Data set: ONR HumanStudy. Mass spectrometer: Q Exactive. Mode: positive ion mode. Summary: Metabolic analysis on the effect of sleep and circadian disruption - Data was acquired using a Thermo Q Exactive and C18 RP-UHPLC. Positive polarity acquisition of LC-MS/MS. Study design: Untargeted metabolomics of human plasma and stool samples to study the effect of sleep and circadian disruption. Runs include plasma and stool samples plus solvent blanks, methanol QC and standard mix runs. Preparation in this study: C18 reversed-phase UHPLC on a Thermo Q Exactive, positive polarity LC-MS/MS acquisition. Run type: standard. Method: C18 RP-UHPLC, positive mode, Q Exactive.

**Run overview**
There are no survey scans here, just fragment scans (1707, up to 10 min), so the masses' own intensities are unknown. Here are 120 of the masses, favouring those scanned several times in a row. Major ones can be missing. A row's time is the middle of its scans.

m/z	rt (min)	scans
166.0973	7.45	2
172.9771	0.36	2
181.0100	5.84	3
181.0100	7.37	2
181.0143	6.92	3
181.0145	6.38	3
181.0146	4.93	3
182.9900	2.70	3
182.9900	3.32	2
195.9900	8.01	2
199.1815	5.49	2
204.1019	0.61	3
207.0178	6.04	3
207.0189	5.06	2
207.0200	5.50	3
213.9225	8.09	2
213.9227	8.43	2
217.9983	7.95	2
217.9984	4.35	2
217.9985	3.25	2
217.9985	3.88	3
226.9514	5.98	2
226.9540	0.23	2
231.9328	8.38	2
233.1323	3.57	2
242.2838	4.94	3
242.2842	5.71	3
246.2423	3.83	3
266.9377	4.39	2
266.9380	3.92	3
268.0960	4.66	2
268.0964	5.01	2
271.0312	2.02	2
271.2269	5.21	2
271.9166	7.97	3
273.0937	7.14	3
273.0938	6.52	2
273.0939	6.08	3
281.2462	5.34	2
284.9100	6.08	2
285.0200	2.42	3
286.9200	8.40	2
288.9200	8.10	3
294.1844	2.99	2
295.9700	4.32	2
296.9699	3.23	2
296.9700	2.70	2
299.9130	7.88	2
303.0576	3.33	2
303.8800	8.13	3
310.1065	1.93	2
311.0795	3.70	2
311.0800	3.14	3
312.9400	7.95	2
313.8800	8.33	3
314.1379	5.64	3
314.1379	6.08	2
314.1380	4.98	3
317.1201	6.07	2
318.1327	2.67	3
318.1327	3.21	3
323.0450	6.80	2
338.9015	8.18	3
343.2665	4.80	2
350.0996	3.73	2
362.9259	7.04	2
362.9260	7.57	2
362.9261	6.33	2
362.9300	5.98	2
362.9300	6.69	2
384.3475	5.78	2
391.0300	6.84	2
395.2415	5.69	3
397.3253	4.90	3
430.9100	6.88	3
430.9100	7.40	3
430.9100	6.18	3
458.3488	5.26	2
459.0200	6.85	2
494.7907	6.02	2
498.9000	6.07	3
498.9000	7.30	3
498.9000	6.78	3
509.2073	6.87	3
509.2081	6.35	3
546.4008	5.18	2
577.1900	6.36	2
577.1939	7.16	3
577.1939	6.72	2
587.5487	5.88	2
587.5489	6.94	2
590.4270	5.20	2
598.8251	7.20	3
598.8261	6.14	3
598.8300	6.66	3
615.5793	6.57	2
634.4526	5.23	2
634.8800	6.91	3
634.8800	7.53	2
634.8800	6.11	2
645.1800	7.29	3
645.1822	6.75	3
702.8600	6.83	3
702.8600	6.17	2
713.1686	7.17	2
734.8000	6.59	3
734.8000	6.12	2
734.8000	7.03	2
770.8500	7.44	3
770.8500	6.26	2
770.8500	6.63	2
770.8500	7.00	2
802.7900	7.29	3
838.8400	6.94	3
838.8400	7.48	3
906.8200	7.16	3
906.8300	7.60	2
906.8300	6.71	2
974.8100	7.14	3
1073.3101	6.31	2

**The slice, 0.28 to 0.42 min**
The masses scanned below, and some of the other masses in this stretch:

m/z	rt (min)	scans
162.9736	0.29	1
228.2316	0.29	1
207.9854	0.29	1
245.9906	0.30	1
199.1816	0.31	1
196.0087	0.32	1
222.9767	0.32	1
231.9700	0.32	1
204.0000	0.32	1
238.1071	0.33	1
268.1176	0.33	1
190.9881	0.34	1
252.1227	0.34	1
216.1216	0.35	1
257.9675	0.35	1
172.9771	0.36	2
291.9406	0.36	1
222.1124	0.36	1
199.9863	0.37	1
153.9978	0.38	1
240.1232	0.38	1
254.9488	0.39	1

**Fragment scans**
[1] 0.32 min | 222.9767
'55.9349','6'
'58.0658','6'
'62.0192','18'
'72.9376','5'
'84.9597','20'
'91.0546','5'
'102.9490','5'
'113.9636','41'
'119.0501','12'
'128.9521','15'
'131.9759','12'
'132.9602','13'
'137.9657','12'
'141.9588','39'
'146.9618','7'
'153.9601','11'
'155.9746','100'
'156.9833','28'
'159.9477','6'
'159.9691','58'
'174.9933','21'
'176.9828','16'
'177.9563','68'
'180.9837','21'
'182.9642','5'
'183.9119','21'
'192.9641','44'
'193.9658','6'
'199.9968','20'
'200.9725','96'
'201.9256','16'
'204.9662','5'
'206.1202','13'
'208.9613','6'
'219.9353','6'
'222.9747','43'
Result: Reads as inorganic or metal-containing ion. Estimated probability 0.80.

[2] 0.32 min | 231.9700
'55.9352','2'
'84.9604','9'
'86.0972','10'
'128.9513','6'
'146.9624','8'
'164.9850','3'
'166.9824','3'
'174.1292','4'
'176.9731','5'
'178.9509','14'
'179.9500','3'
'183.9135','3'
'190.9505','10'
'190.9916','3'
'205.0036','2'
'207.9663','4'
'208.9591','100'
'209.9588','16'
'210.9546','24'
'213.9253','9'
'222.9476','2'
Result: Reads as inorganic or metal-containing ion. Estimated probability 0.80.

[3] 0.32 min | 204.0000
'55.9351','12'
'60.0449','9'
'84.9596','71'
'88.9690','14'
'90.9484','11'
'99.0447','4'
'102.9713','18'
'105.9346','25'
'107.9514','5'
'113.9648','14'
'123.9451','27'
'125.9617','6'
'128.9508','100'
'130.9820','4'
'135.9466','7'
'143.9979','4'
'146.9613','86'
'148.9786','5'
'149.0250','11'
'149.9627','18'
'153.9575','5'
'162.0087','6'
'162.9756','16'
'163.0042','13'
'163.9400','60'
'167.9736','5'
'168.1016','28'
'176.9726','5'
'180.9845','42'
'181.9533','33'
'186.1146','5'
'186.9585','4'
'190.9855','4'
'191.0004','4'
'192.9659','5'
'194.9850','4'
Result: Reads as inorganic or metal-containing ion. Estimated probability 0.80.

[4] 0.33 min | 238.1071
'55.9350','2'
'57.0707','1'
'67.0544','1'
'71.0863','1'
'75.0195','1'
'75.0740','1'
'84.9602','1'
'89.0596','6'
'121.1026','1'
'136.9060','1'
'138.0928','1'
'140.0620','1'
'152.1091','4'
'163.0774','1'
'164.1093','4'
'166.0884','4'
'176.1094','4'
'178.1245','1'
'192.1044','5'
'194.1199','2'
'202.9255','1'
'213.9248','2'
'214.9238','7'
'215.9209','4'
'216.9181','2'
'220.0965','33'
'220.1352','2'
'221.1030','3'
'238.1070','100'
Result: The ion is C12H16NO4+. This scan alone may not settle the call. Estimated probability 0.91.
Chance of each structure for C12H15NO4 [M+H]+: CCCN1CC23C=CC(O2)C(C(=O)O)C3C1=O: 16%; CC(C)N1CC23C=CC(O2)C(C(=O)O)C3C1=O: 3%; not listed: 81%
Peaks: 89.0596 = C4H9O2+; 220.0965 = C12H14NO3+ loss of H2O; 238.1070 = C12H16NO4+ precursor

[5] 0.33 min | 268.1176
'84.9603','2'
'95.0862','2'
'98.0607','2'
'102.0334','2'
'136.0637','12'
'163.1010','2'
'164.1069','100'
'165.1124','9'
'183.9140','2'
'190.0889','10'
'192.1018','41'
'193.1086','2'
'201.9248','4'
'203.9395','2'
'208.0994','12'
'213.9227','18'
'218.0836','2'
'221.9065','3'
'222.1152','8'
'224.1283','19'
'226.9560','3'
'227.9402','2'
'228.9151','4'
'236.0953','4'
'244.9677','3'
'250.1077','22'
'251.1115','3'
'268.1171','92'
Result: Losses from the precursor: H2O to 250.1077, CO2 to 224.1283. Formula candidates: C13H18NO5+, score 0.91. The first would be C13H17NO5 as [M+H]+. Assuming C13H18NO5+: assigned product ions: 250.1077 C13H16NO4+, 224.1283 C12H18NO3+, 192.1018 C11H14NO2+, 164.1069 C10H14NO+.

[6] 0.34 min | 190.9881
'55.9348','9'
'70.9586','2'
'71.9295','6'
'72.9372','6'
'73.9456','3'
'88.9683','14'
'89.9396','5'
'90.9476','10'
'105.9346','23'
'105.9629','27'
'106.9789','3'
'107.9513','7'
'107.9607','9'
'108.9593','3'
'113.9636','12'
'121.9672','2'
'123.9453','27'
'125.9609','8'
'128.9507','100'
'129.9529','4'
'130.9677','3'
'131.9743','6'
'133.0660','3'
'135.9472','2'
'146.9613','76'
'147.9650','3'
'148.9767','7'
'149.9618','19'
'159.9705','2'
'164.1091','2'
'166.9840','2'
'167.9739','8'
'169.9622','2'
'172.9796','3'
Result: Reads as inorganic or metal-containing ion. Estimated probability 0.80.

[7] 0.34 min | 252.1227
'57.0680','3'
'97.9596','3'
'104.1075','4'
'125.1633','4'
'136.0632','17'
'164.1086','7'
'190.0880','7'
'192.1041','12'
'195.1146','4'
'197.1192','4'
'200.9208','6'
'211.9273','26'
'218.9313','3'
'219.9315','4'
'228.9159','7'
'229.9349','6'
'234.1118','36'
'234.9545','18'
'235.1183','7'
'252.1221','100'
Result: The ion is C13H18NO4+. This scan alone may not settle the call.

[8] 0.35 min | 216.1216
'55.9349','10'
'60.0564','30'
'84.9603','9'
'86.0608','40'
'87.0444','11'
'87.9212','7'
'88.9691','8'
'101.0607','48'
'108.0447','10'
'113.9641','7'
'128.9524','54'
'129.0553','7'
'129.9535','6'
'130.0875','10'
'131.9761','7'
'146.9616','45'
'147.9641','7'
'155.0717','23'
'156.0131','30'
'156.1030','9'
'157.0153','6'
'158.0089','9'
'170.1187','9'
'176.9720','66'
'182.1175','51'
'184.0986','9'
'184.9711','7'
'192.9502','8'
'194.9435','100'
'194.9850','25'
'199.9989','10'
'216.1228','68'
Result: C10H18NO4+; most likely C10H17NO4 as [M+H]+. No structure assigned. Some main peaks are unassigned, so the spectrum may be mixed.

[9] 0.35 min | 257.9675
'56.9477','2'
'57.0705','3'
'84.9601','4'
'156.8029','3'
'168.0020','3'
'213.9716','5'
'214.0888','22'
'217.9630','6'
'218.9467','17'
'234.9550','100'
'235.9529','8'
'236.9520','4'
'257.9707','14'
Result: Reads as inorganic or metal-containing ion. This scan alone may not settle the call. Estimated probability 0.78.

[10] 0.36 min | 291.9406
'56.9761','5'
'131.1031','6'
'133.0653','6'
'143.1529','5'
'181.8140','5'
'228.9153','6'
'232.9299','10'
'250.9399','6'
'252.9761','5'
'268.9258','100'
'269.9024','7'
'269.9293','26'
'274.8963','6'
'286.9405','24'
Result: Reads as inorganic or metal-containing ion. Estimated probability 0.80.

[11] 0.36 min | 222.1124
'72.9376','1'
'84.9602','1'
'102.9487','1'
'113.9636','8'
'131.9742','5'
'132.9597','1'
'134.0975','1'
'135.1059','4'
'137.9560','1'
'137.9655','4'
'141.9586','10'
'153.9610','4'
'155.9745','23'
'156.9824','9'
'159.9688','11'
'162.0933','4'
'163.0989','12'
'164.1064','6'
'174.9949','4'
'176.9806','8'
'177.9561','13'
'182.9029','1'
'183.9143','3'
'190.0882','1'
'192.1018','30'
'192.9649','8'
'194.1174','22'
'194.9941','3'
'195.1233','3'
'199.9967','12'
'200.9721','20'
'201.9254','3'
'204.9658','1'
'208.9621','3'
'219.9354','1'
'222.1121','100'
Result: Ion formula probably C12H16NO3+.

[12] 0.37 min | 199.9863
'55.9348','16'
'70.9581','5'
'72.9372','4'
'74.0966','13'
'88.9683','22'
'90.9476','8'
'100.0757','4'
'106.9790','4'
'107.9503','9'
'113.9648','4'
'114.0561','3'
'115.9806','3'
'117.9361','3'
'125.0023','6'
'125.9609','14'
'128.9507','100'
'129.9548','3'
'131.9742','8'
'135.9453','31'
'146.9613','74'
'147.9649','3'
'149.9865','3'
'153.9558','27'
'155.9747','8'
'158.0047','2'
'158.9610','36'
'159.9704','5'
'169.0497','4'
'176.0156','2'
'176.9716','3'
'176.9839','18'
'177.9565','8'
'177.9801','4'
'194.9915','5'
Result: Reads as inorganic or metal-containing ion. Estimated probability 0.80.

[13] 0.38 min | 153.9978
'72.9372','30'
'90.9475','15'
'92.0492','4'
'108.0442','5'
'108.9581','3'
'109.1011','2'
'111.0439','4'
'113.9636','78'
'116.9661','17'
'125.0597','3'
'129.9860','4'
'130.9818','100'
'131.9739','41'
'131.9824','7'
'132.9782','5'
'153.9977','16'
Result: Reads as inorganic or metal-containing ion. Estimated probability 0.80.

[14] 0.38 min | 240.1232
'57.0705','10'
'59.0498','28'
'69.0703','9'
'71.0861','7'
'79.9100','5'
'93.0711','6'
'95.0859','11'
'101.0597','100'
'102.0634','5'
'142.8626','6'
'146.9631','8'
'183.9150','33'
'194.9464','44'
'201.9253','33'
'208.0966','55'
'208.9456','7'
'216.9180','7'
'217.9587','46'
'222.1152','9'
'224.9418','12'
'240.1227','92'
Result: C12H18NO4+; most likely C12H17NO4 as [M+H]+. No structure assigned. This scan alone may not settle the call. Estimated probability 0.73.
Peaks: 57.0705 = C4H9+; 59.0498 = C3H7O+; 69.0703 = C5H9+; 71.0861 = C5H11+; 95.0859 = C7H11+; 101.0597 = C5H9O2+; 208.0966 = C11H14NO3+ loss of CH4O; 240.1227 = C12H18NO4+ precursor

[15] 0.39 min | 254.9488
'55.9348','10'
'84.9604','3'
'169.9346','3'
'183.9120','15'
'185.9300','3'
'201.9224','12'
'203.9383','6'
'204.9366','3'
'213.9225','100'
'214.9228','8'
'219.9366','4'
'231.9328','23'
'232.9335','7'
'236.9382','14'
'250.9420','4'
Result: Reads as inorganic or metal-containing ion. Estimated probability 0.80.

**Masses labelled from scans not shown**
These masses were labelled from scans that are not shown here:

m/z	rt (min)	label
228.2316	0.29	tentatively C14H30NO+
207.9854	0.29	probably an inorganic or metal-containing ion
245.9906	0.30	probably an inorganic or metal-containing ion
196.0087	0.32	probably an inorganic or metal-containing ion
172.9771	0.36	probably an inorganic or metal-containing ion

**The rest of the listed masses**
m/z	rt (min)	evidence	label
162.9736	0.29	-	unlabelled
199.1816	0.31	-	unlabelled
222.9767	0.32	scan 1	probably an inorganic or metal-containing ion
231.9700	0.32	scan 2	probably an inorganic or metal-containing ion
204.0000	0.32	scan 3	probably an inorganic or metal-containing ion
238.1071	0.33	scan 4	probably C12H16NO4+
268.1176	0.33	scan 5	unlabelled
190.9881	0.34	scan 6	probably an inorganic or metal-containing ion
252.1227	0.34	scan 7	probably C13H18NO4+
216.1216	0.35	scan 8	probably C10H17NO4 [M+H]+ (the spectrum may be mixed)
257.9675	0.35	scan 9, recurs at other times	probably an inorganic or metal-containing ion (perhaps background, or a peak's tail)
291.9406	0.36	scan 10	probably an inorganic or metal-containing ion
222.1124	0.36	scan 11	tentatively C12H16NO3+
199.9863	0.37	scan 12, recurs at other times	probably an inorganic or metal-containing ion (perhaps background, or a peak's tail)
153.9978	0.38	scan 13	probably an inorganic or metal-containing ion
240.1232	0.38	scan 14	probably C12H17NO4 [M+H]+
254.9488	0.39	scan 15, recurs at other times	probably an inorganic or metal-containing ion (perhaps background, or a peak's tail)